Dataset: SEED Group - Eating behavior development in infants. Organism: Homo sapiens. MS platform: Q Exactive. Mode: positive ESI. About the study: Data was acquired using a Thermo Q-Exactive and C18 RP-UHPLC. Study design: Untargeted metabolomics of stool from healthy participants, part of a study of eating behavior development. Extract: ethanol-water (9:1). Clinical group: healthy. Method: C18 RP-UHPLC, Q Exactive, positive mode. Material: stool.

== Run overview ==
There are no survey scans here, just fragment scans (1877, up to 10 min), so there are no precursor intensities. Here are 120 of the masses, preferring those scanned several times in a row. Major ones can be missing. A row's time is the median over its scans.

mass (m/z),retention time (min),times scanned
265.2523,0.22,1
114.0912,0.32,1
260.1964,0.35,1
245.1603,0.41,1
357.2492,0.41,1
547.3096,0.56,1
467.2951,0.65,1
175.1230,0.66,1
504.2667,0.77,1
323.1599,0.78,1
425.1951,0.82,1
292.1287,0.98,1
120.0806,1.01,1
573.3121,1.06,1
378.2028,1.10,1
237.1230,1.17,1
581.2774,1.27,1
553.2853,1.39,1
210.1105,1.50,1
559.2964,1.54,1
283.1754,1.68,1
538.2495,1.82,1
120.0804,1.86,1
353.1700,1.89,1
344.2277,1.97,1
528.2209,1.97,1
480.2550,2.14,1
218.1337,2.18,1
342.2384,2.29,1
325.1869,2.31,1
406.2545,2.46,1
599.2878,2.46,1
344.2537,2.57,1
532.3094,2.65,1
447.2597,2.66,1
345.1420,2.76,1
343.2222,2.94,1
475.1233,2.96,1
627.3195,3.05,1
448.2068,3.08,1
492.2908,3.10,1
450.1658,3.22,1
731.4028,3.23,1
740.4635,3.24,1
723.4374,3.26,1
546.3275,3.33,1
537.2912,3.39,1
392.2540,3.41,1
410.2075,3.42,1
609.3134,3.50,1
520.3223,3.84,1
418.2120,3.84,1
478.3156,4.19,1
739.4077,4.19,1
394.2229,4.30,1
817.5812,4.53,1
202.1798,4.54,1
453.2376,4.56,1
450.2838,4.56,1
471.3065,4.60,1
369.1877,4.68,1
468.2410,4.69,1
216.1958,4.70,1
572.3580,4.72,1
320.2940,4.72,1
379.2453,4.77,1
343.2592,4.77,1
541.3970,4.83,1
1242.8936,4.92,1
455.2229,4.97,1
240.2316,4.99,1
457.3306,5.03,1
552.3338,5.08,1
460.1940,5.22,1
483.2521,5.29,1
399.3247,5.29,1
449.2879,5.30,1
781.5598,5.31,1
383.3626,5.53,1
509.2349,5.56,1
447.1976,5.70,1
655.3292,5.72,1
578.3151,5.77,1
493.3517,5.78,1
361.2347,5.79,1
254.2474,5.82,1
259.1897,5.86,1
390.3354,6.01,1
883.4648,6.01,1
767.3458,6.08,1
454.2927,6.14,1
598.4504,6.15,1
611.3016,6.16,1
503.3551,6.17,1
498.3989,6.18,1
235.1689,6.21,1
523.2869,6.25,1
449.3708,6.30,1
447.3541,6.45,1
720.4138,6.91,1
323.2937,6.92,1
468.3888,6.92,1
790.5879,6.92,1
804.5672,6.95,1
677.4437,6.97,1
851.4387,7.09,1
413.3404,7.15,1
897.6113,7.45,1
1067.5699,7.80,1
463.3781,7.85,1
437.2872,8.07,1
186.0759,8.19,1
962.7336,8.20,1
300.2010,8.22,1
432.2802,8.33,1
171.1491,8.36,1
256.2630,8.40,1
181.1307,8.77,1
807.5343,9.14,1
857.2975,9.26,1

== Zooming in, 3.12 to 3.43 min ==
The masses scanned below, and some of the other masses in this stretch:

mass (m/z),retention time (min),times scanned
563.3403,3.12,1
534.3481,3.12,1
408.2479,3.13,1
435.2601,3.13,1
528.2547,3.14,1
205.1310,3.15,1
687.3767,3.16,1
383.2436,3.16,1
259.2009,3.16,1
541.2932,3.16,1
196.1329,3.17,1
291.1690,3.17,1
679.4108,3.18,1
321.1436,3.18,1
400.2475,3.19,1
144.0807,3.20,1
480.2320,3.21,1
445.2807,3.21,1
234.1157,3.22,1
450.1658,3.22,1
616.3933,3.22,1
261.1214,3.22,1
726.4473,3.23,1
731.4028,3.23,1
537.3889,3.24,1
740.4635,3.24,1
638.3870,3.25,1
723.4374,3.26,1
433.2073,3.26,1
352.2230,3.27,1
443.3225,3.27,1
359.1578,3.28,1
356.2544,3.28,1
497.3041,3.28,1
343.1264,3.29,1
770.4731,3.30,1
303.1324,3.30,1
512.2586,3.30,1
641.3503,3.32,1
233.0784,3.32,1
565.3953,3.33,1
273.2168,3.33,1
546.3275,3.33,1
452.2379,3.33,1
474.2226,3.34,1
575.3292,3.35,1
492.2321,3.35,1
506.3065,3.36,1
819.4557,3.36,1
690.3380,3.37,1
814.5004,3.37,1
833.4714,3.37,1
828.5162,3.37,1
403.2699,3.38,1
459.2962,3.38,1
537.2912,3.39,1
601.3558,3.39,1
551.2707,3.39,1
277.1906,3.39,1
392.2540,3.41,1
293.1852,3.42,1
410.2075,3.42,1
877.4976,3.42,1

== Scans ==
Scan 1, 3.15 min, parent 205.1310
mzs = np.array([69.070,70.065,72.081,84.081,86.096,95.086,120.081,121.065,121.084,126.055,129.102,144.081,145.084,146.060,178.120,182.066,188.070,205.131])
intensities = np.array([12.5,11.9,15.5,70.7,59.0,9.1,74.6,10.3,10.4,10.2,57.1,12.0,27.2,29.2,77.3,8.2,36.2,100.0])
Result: C10H18N2NaO+; most likely C10H18N2O as [M+Na]+. No structure assigned. A better scan would help confirm this. Confidence 0.92.
Peak formulas, by exact mass: 69.070 = C5H9+ | 70.065 = C4H8N+ | 72.081 = C4H10N+ | 84.081 = C5H10N+ | 86.096 = C5H12N+ | 95.086 = C7H11+ | 120.081 = C8H10N+ | 121.065 = C8H9O+ | 129.102 = C6H13N2O+ (C4H5Na lost) | 178.120 = C9H17NNaO+ (HCN lost) | 205.131 = precursor

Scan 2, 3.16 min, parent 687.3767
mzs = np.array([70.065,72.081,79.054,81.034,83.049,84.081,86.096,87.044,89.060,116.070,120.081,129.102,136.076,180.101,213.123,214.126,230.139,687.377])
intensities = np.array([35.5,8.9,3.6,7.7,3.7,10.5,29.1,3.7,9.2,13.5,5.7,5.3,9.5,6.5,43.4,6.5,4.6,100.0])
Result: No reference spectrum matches. Formula: undetermined. Fragments with one fitting formula: 136.076 C8H10NO+, 129.102 C6H13N2O+, 120.081 C8H10N+, 116.070 C5H10NO2+, 89.060 C4H9O2+, 87.044 C4H7O2+, 86.096 C5H12N+, 84.081 C5H10N+, 83.049 C5H7O+, 81.034 C5H5O+, 79.054 C6H7+, 72.081 C4H10N+, 70.065 C4H8N+.

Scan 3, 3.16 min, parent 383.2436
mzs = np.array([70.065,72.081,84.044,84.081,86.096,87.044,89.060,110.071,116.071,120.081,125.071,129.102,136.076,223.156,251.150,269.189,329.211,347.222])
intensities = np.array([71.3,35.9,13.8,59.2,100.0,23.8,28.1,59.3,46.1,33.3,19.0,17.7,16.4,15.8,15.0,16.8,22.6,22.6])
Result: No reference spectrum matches. Formula: undetermined. Precursor loses 2 H2O to 347.222. Fragments with one fitting formula: 136.076 C8H10NO+, 129.102 C6H13N2O+, 125.071 C6H9N2O+, 120.081 C8H10N+, 116.071 C5H10NO2+, 110.071 C5H8N3+, 89.060 C4H9O2+, 87.044 C4H7O2+, 86.096 C5H12N+, 84.081 C5H10N+, 84.044 C4H6NO+, 72.081 C4H10N+, 70.065 C4H8N+.

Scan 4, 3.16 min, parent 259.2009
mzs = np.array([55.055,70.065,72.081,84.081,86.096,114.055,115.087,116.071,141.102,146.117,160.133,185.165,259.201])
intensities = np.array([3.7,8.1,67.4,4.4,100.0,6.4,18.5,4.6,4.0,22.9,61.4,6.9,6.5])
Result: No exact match. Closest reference: H-Leu-Ile-OH, CCC(C)C(NC(=O)C(N)CC(C)C)C(=O)O ([M+H]+ 245.1860), shifted by +14.0157 (+CH2). Likely C13H26N2O3, observed as [M+H]+. Most simply one more CH2 (methylated form or homolog), position undetermined. Treat the relationship as a lead only.
Peak formulas, by exact mass: 55.055 = C4H7+ | 70.065 = C4H8N+ | 72.081 = C4H10N+ | 84.081 = C5H10N+ | 86.096 = C5H12N+ | 116.071 = C5H10NO2+ | 146.117 = C7H16NO2+ | 160.133 = C8H18NO2+ (C5H9NO lost) | 185.165 = C10H21N2O+ (C3H6O2 lost) | 259.201 = precursor

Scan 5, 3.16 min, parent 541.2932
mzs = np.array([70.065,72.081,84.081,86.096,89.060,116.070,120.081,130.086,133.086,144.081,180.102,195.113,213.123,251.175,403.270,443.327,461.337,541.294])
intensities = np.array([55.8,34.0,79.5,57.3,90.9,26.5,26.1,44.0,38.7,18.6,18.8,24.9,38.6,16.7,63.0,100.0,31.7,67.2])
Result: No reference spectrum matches. Candidate ion formulas, none certain: C27H45N2O7S+, score 0.44. Precursor loses SO3 to 461.337. Fragments with one fitting formula: 144.081 C10H10N+, 133.086 C6H13O3+, 130.086 C6H12NO2+, 120.081 C8H10N+, 116.070 C5H10NO2+, 89.060 C4H9O2+, 86.096 C5H12N+, 84.081 C5H10N+, 72.081 C4H10N+, 70.065 C4H8N+.

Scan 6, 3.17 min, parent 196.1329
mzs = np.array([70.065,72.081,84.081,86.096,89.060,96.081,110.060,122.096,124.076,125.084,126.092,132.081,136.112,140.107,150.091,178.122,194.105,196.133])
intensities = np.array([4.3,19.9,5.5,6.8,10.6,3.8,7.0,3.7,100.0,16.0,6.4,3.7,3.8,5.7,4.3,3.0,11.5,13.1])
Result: Composition C11H18NO2+; not identified further. Confidence 0.97.
Peak formulas, by exact mass: 70.065 = C4H8N+ | 72.081 = C4H10N+ | 84.081 = C5H10N+ | 86.096 = C5H12N+ | 110.060 = C6H8NO+ (C5H10O lost) | 124.076 = C7H10NO+ (C4H8O lost) | 126.092 = C7H12NO+ (C4H6O lost) | 140.107 = C8H14NO+ (C3H4O lost) | 150.091 = C9H12NO+ (C2H6O lost) | 196.133 = precursor

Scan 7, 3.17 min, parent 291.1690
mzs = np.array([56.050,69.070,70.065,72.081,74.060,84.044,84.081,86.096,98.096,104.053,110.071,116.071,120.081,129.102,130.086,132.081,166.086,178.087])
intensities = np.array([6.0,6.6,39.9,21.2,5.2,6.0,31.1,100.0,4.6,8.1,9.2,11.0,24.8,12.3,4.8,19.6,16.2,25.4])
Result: Best ion formula, uncertain: C16H23N2O3+. Confidence 0.66.
Peak formulas, by exact mass: 56.050 = C3H6N+ | 69.070 = C5H9+ | 70.065 = C4H8N+ | 72.081 = C4H10N+ | 74.060 = C3H8NO+ | 84.044 = C4H6NO+ | 84.081 = C5H10N+ | 86.096 = C5H12N+ | 98.096 = C6H12N+ | 116.071 = C5H10NO2+ | 120.081 = C8H10N+ | 129.102 = C6H13N2O+ | 130.086 = C6H12NO2+ | 132.081 = C9H10N+ | 166.086 = C9H12NO2+

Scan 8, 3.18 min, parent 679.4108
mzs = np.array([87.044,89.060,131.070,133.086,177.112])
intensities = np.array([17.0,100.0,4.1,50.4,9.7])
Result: [M+H]+ of C30H62O16, probably HO-PEG15-OH, OCCOCCOCCOCCOCCOCCOCCOCCOCCOCCOCCOCCOCCOCCOCCO. Confidence 0.86. Likely class: Organooxygen compounds.
Peak formulas, by exact mass: 87.044 = C4H7O2+ | 89.060 = C4H9O2+ (*CCOCCO) | 131.070 = C6H11O3+ | 133.086 = C6H13O3+ (*CCOCCOCCO) | 177.112 = C8H17O4+ (*CCOCCOCCOCCO)
Ranked candidates for C30H62O16 [M+H]+: HO-PEG15-OH, OCCOCCOCCOCCOCCOCCOCCOCCOCCOCCOCCOCCOCCOCCOCCO, p=0.86 | other, p=0.14

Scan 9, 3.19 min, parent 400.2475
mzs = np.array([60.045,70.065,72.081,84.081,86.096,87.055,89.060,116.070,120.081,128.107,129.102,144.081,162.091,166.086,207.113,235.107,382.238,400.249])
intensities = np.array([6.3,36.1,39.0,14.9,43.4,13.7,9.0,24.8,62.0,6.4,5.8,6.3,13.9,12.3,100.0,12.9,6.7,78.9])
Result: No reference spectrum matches. Formula: undetermined. Fragments with one fitting formula: 144.081 C10H10N+, 128.107 C7H14NO+, 120.081 C8H10N+, 116.070 C5H10NO2+, 89.060 C4H9O2+, 87.055 C3H7N2O+, 86.096 C5H12N+, 84.081 C5H10N+, 72.081 C4H10N+, 70.065 C4H8N+, 60.045 C2H6NO+.

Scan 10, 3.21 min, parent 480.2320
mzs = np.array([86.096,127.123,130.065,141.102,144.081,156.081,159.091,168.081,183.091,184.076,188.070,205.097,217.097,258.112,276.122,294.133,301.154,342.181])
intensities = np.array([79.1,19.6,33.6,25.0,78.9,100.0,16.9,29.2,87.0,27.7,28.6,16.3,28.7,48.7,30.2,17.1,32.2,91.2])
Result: C23H34N3O8+; most likely C23H33N3O8 as [M+H]+. No structure assigned. Confidence 0.94. Likely class: Carboxylic acids and derivatives.
Peak formulas, by exact mass: 86.096 = C5H12N+ | 127.123 = C7H15N2+ | 130.065 = C9H8N+ | 141.102 = C7H13N2O+ | 144.081 = C10H10N+ | 156.081 = C11H10N+ | 159.091 = C10H11N2+ | 168.081 = C12H10N+ | 183.091 = C12H11N2+ | 184.076 = C12H10NO+ | 188.070 = C11H10NO2+ | 205.097 = C11H13N2O2+ | 217.097 = C12H13N2O2+ | 258.112 = C15H16NO3+ | 276.122 = C15H18NO4+ | 294.133 = C15H20NO5+ | 301.154 = C17H21N2O3+ | 342.181 = C19H24N3O3+

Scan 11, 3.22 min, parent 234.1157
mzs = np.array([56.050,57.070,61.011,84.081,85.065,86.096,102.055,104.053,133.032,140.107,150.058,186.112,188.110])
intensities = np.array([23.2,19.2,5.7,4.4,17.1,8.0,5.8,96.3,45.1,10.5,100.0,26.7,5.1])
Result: C10H20NO3S+; most likely C10H19NO3S as [M+H]+. No structure assigned. Confidence 0.98. Likely class: Carboxylic acids and derivatives.
Peak formulas, by exact mass: 56.050 = C3H6N+ | 57.070 = C4H9+ | 61.011 = C2H5S+ | 84.081 = C5H10N+ | 85.065 = C5H9O+ | 86.096 = C5H12N+ | 102.055 = C4H8NO2+ | 104.053 = C4H10NS+ | 133.032 = C5H9O2S+ | 140.107 = C8H14NO+ (C2H6O2S lost) | 150.058 = C5H12NO2S+ (C5H8O lost) | 186.112 = C9H16NO3+ (CH4S lost) | 188.110 = C9H18NOS+ (CH2O2 lost)

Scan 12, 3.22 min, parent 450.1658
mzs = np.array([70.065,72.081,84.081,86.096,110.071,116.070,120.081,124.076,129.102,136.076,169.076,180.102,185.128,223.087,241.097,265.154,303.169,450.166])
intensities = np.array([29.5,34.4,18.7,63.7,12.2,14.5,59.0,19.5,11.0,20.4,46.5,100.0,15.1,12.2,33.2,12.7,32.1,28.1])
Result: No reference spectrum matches. Candidate ion formulas, none certain: C24H24N3O6+, score 0.45. Fragments with one fitting formula: 136.076 C8H10NO+, 124.076 C7H10NO+, 120.081 C8H10N+, 116.070 C5H10NO2+, 110.071 C5H8N3+, 86.096 C5H12N+, 84.081 C5H10N+, 72.081 C4H10N+, 70.065 C4H8N+.

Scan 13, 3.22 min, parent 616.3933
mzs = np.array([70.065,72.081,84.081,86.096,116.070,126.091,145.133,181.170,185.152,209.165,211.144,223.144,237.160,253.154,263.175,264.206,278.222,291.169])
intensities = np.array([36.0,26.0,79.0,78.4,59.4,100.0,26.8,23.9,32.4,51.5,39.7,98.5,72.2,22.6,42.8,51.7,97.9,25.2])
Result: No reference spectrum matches. Candidate ion formulas, none certain: C34H54N3O7+, score 0.10. Fragments with one fitting formula: 145.133 C7H17N2O+, 126.091 C7H12NO+, 116.070 C5H10NO2+, 86.096 C5H12N+, 84.081 C5H10N+, 72.081 C4H10N+, 70.065 C4H8N+.

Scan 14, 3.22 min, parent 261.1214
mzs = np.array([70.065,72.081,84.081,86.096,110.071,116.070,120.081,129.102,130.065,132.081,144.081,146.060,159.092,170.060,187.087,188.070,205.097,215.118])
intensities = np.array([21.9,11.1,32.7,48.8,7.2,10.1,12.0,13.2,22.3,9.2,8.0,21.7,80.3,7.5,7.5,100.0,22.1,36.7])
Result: [M+H]+ of C14H16N2O3; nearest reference CCC(=O)NC(Cc1c[nH]c2ccccc12)C(=O)O, or a close isomer.
Peak formulas, by exact mass: 70.065 = C4H8N+ | 72.081 = C4H10N+ | 84.081 = C5H10N+ | 86.096 = C5H12N+ | 120.081 = C8H10N+ | 129.102 = C6H13N2O+ | 130.065 = C9H8N+ | 132.081 = C9H10N+ | 144.081 = C10H10N+ | 146.060 = C9H8NO+ | 159.092 = C10H11N2+ | 170.060 = C11H8NO+ (C3H9NO2 lost) | 187.087 = C11H11N2O+ (C3H6O2 lost) | 188.070 = C11H10NO2+ (C3H7NO lost) | 205.097 = C11H13N2O2+ (C3H4O lost) | 215.118 = C13H15N2O+ (CH2O2 lost)

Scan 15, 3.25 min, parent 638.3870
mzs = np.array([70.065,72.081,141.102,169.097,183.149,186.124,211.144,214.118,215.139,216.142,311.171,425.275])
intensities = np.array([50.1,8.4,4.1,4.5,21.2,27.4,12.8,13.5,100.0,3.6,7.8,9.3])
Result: C30H52N7O8+; most likely C30H51N7O8 as [M+H]+. No structure assigned. Confidence 0.90. Likely class: Polypeptides.
Peak formulas, by exact mass: 70.065 = C4H8N+ | 72.081 = C4H10N+ | 141.102 = C7H13N2O+ | 169.097 = C8H13N2O2+ | 183.149 = C10H19N2O+ | 186.124 = C8H16N3O2+ | 211.144 = C11H19N2O2+ | 214.118 = C9H16N3O3+ | 215.139 = C10H19N2O3+ | 425.275 = C21H37N4O5+

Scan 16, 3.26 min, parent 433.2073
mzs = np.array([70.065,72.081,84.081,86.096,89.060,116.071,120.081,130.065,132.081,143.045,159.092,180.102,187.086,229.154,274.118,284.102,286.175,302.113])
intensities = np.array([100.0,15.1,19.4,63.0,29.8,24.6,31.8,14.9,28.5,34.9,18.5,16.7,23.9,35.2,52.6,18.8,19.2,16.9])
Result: Tentatively CCC(C)C(N)C(=O)NC(CC(=O)O)C(=O)NC(Cc1c[nH]c2ccccc12)C(=O)O or a related isomer (C21H28N4O6, [M+H]+). Confidence 0.52. Likely class: Polypeptides.
Peak formulas, by exact mass: 70.065 = C4H8N+ | 72.081 = C4H10N+ | 84.081 = C5H10N+ | 86.096 = C5H12N+ | 116.071 = C5H10NO2+ | 120.081 = C8H10N+ | 130.065 = C9H8N+ | 132.081 = C9H10N+ | 143.045 = C5H7N2O3+ | 159.092 = C10H11N2+ | 180.102 = C10H14NO2+ | 187.086 = C11H11N2O+ | 229.154 = C11H21N2O3+ | 274.118 = C14H16N3O3+ | 284.102 = C15H14N3O3+ | 286.175 = C13H24N3O4+ | 302.113 = C15H16N3O4+

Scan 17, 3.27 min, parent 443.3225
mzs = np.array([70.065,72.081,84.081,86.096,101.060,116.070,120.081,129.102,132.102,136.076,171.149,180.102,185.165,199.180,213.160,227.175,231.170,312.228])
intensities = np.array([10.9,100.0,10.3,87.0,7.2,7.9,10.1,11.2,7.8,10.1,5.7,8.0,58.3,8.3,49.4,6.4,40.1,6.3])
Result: C22H43N4O5+; most likely C22H42N4O5 as [M+H]+. No structure assigned. Confidence 0.98. Likely class: Polypeptides.
Peak formulas, by exact mass: 70.065 = C4H8N+ | 72.081 = C4H10N+ | 84.081 = C5H10N+ | 86.096 = C5H12N+ | 101.060 = C5H9O2+ | 116.070 = C5H10NO2+ | 120.081 = C8H10N+ | 129.102 = C6H13N2O+ | 132.102 = C6H14NO2+ | 136.076 = C8H10NO+ | 171.149 = C9H19N2O+ | 180.102 = C10H14NO2+ | 185.165 = C10H21N2O+ | 199.180 = C11H23N2O+ | 213.160 = C11H21N2O2+ | 227.175 = C12H23N2O2+ | 231.170 = C11H23N2O3+ | 312.228 = C16H30N3O3+

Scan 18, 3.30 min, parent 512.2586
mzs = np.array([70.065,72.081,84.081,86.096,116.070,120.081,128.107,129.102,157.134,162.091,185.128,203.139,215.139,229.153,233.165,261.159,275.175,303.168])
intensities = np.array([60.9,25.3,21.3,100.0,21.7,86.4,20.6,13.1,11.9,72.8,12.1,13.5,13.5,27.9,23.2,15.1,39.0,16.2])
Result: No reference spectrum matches. Candidate ion formulas, none certain: C24H38N3O9+, score 0.14. Fragments with one fitting formula: 157.134 C8H17N2O+, 120.081 C8H10N+, 116.070 C5H10NO2+, 86.096 C5H12N+, 84.081 C5H10N+, 72.081 C4H10N+, 70.065 C4H8N+.

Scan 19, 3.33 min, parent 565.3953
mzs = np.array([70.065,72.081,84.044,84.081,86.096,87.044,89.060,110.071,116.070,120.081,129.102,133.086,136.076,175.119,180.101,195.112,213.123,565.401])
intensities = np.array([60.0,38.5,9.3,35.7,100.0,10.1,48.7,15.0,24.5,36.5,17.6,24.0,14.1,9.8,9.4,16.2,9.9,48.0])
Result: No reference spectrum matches. Candidate ion formulas, none certain: C30H53N4O6+, score 0.26. Fragments with one fitting formula: 136.076 C8H10NO+, 133.086 C6H13O3+, 120.081 C8H10N+, 116.070 C5H10NO2+, 110.071 C5H8N3+, 89.060 C4H9O2+, 87.044 C4H7O2+, 86.096 C5H12N+, 84.081 C5H10N+, 84.044 C4H6NO+, 72.081 C4H10N+, 70.065 C4H8N+.

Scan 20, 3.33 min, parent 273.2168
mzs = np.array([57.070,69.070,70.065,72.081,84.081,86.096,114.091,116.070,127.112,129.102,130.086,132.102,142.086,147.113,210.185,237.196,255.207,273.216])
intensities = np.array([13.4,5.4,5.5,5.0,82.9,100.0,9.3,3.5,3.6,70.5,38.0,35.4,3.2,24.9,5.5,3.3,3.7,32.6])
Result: [M+H]+ of C14H28N2O3; best candidate, uncertain: Lys-C8:0, CCCCCCCC(=O)NC(CCCCN)C(=O)O. Confidence 0.55. Likely class: Carboxylic acids and derivatives.
Peak formulas, by exact mass: 57.070 = C4H9+ | 69.070 = C5H9+ | 70.065 = C4H8N+ | 72.081 = C4H10N+ | 84.081 = C5H10N+ | 86.096 = C5H12N+ | 114.091 = C6H12NO+ | 129.102 = C6H13N2O+ | 130.086 = C6H12NO2+ | 132.102 = C6H14NO2+ | 147.113 = C6H15N2O2+ | 210.185 = C13H24NO+ (CH5NO2 lost) | 273.216 = precursor
Ranked candidates for C14H28N2O3 [M+H]+: Lys-C8:0, CCCCCCCC(=O)NC(CCCCN)C(=O)O, p=0.55 | N(6)-(Octanoyl)lysine, CCCCCCCC(=O)NCCCCC(N)C(=O)O, p=0.10 | other, p=0.35

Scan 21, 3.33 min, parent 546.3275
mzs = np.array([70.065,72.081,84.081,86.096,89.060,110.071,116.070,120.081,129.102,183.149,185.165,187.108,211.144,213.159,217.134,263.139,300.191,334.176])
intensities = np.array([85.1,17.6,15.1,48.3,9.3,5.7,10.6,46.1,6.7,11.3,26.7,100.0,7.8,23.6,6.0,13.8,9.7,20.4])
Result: C28H44N5O6+; most likely C28H43N5O6 as [M+H]+. No structure assigned. Confidence 0.89. Likely class: Polypeptides. A better scan would help confirm this.
Peak formulas, by exact mass: 70.065 = C4H8N+ | 72.081 = C4H10N+ | 84.081 = C5H10N+ | 86.096 = C5H12N+ | 110.071 = C5H8N3+ | 116.070 = C5H10NO2+ | 120.081 = C8H10N+ | 129.102 = C6H13N2O+ | 183.149 = C10H19N2O+ | 185.165 = C10H21N2O+ | 187.108 = C8H15N2O3+ | 211.144 = C11H19N2O2+ | 213.159 = C11H21N2O2+ | 217.134 = C13H17N2O+ | 263.139 = C14H19N2O3+ | 300.191 = C14H26N3O4+ | 334.176 = C17H24N3O4+

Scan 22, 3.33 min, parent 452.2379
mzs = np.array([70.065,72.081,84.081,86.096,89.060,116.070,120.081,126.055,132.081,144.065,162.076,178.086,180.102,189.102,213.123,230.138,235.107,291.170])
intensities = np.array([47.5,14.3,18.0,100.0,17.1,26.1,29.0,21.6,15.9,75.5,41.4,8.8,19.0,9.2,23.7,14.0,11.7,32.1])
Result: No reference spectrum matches. Candidate ion formulas, none certain: C22H34N3O7+, score 0.35. Fragments with one fitting formula: 144.065 C6H10NO3+, 132.081 C9H10N+, 126.055 C6H8NO2+, 120.081 C8H10N+, 116.070 C5H10NO2+, 89.060 C4H9O2+, 86.096 C5H12N+, 84.081 C5H10N+, 72.081 C4H10N+, 70.065 C4H8N+.

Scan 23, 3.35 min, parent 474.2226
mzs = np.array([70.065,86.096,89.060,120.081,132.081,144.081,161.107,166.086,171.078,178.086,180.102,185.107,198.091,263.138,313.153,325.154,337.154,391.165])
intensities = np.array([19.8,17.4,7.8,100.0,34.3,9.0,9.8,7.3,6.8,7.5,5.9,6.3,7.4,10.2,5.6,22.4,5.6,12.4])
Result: Best ion formula, uncertain: C24H32N3O7+. This ion alone may not settle the call. Confidence 0.75.
Peak formulas, by exact mass: 70.065 = C4H8N+ | 86.096 = C5H12N+ | 120.081 = C8H10N+ | 132.081 = C9H10N+ | 144.081 = C10H10N+ | 161.107 = C10H13N2+ | 166.086 = C9H12NO2+ | 178.086 = C10H12NO2+ | 180.102 = C10H14NO2+ | 185.107 = C12H13N2+ | 198.091 = C13H12NO+ | 263.138 = C14H19N2O3+ | 313.153 = C18H21N2O3+ | 325.154 = C19H21N2O3+ | 337.154 = C20H21N2O3+ | 391.165 = C23H23N2O4+

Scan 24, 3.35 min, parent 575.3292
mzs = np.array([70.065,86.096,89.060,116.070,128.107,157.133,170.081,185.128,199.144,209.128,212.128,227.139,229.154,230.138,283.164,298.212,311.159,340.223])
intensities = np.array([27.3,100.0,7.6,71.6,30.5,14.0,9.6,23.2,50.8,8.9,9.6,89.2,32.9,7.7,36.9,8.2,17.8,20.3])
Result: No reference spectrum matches. Formula: undetermined. Fragments with one fitting formula: 157.133 C8H17N2O+, 128.107 C7H14NO+, 116.070 C5H10NO2+, 89.060 C4H9O2+, 86.096 C5H12N+, 70.065 C4H8N+.

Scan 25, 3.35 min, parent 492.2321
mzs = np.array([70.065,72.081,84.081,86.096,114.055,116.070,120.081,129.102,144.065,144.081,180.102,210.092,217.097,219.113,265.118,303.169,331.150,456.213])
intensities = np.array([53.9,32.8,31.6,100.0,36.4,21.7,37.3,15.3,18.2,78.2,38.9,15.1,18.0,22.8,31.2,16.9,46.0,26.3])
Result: C24H34N3O8+; most likely C24H33N3O8 as [M+H]+. No structure assigned. A better scan would help confirm this. Confidence 0.85.
Peak formulas, by exact mass: 70.065 = C4H8N+ | 72.081 = C4H10N+ | 84.081 = C5H10N+ | 86.096 = C5H12N+ | 114.055 = C5H8NO2+ | 116.070 = C5H10NO2+ | 120.081 = C8H10N+ | 129.102 = C6H13N2O+ | 144.065 = C6H10NO3+ | 144.081 = C10H10N+ | 180.102 = C10H14NO2+ | 210.092 = C14H12NO+ | 217.097 = C12H13N2O2+ | 219.113 = C12H15N2O2+ | 265.118 = C13H17N2O4+ | 303.169 = C17H23N2O3+ | 331.150 = C14H23N2O7+ | 456.213 = C24H30N3O6+ (2 H2O lost)

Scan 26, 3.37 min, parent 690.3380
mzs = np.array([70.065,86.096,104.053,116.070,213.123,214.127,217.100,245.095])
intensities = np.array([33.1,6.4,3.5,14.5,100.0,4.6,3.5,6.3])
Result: Composition C30H52N5O11S+; not identified further. Confidence 0.91.
Peak formulas, by exact mass: 70.065 = C4H8N+ | 86.096 = C5H12N+ | 116.070 = C5H10NO2+ | 213.123 = C10H17N2O3+

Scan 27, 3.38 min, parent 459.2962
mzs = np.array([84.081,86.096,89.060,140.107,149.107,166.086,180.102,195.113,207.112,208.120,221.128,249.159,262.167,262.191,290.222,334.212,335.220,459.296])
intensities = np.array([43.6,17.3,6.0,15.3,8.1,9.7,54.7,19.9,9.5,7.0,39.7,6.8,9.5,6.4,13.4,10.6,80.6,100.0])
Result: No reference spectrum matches. Candidate ion formulas, none certain: C25H39N4O4+, score 0.17; C23H44N2O5P+, score 0.09. Fragments with one fitting formula: 149.107 C9H13N2+, 140.107 C8H14NO+, 89.060 C4H9O2+, 86.096 C5H12N+, 84.081 C5H10N+.

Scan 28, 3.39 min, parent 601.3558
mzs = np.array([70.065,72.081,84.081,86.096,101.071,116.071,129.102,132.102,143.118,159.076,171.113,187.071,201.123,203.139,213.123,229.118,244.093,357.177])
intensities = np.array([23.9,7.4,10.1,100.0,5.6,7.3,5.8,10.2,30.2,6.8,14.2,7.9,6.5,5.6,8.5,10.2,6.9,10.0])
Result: C27H49N6O9+; most likely C27H48N6O9 as [M+H]+. No structure assigned. Confidence 0.76.
Peak formulas, by exact mass: 70.065 = C4H8N+ | 72.081 = C4H10N+ | 84.081 = C5H10N+ | 86.096 = C5H12N+ | 101.071 = C4H9N2O+ | 116.071 = C5H10NO2+ | 129.102 = C6H13N2O+ | 132.102 = C6H14NO2+ | 143.118 = C7H15N2O+ | 159.076 = C6H11N2O3+ | 171.113 = C8H15N2O2+ | 187.071 = C7H11N2O4+ | 201.123 = C9H17N2O3+ | 203.139 = C9H19N2O3+ | 213.123 = C10H17N2O3+ | 244.093 = C9H14N3O5+ | 357.177 = C15H25N4O6+

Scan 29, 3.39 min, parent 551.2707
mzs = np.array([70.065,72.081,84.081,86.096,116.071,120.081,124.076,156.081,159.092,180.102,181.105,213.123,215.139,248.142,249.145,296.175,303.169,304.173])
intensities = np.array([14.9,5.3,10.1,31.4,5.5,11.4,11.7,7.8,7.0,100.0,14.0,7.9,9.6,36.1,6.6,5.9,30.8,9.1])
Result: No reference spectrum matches. Formula: undetermined. Fragments with one fitting formula: 159.092 C10H11N2+, 156.081 C11H10N+, 124.076 C7H10NO+, 120.081 C8H10N+, 116.071 C5H10NO2+, 86.096 C5H12N+, 84.081 C5H10N+, 72.081 C4H10N+, 70.065 C4H8N+.

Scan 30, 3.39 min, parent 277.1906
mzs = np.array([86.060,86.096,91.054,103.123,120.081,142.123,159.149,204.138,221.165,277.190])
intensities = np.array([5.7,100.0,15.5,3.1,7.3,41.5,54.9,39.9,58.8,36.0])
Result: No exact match. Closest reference: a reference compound, CCC(=O)NCCCCCNC(C)=O ([M+H]+ 201.1598), shifted by +76.0313 (+C6H4). So [M+H]+ of C16H24N2O2.
Peak formulas, by exact mass: 86.060 = C4H8NO+ | 86.096 = C5H12N+ | 103.123 = C5H15N2+ | 142.123 = C8H16NO+ | 159.149 = C8H19N2O+ | 204.138 = C13H18NO+ (C3H7NO lost) | 221.165 = C13H21N2O+ (C3H4O lost) | 277.190 = precursor

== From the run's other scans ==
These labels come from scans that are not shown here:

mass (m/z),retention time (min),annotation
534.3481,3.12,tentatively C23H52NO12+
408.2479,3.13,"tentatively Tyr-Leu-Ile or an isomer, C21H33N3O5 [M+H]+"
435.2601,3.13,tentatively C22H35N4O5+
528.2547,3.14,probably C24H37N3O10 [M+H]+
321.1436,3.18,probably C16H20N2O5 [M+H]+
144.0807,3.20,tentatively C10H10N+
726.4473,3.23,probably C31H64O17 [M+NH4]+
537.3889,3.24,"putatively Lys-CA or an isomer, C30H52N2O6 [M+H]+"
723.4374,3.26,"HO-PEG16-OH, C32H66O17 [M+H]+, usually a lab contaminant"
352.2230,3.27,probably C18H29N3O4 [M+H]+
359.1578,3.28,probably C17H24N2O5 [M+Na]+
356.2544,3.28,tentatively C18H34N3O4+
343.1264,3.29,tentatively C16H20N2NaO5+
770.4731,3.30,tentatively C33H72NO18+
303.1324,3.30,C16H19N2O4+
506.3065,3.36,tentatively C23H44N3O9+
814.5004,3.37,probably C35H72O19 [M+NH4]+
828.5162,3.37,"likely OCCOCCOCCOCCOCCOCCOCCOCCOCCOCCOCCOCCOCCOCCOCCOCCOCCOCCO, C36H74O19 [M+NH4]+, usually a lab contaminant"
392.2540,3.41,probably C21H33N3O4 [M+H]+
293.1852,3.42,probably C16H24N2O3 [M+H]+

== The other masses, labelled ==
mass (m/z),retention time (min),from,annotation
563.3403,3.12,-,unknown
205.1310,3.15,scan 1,probably C10H18N2O [M+Na]+
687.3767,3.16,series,"probably an ethoxylated polymer, one of a series with steps of C2H4O"
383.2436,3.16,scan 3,unknown
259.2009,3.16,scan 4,probably C13H26N2O3 [M+H]+
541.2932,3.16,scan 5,unknown
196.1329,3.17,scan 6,C11H18NO2+
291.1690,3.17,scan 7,tentatively C16H23N2O3+
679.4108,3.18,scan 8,"likely HO-PEG15-OH, C30H62O16 [M+H]+, usually a lab contaminant"
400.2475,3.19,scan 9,unknown
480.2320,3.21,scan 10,probably C23H33N3O8 [M+H]+
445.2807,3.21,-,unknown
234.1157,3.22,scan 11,probably C10H19NO3S [M+H]+
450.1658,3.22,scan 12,unknown
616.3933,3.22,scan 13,unknown
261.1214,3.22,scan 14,"tentatively CCC(=O)NC(Cc1c[nH]c2ccccc12)C(=O)O or an isomer, C14H16N2O3 [M+H]+"
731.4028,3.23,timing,probably [M+Na]+ of the molecule that gives 726.4473 (C31H64O17)
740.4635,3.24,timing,"probably [M+NH4]+ of the molecule that gives 723.4374 (HO-PEG16-OH), usually a lab contaminant"
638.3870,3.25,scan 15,probably C30H51N7O8 [M+H]+
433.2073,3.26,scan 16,"tentatively CCC(C)C(N)C(=O)NC(CC(=O)O)C(=O)NC(Cc1c[nH]c2ccccc12)C(=O)O or an isomer, C21H28N4O6 [M+H]+"
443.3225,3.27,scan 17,probably C22H42N4O5 [M+H]+
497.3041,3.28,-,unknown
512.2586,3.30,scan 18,unknown
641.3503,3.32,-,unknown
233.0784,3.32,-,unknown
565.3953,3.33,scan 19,unknown
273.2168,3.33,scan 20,"tentatively Lys-C8:0, C14H28N2O3 [M+H]+"
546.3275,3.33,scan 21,probably C28H43N5O6 [M+H]+
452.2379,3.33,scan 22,unknown
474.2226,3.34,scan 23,tentatively C24H32N3O7+
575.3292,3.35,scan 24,unknown
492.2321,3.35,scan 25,probably C24H33N3O8 [M+H]+
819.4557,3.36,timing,probably [M+Na]+ of the molecule that gives 814.5004 (C35H72O19)
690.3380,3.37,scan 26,C30H52N5O11S+
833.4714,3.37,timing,"probably [M+Na]+ of the molecule that gives 828.5162 (C36H74O19), usually a lab contaminant"
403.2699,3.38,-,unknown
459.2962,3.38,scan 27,unknown
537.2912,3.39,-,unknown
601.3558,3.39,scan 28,probably C27H48N6O9 [M+H]+
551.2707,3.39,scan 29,unknown
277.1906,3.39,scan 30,probably C16H24N2O2 [M+H]+
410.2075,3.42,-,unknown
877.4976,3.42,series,"probably an ethoxylated polymer, one of a series with steps of C2H4O"

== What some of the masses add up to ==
- At 3.23 min, 2 masses probably come from one molecule, C31H64O17: 726.4473 [M+NH4]+ and 731.4028 [M+Na]+.
- At 3.26 min, 2 masses probably come from one molecule, HO-PEG16-OH (C32H66O17), usually a lab contaminant: 723.4374 [M+H]+ and 740.4635 [M+NH4]+.
- At 3.37 min, 2 masses probably come from one molecule, C35H72O19: 814.5004 [M+NH4]+ and 819.4557 [M+Na]+.
- At 3.37 min, 2 masses probably come from one molecule, likely OCCOCCOCCOCCOCCOCCOCCOCCOCCOCCOCCOCCOCCOCCOCCOCCOCCOCCO (C36H74O19), usually a lab contaminant: 828.5162 [M+NH4]+ and 833.4714 [M+Na]+.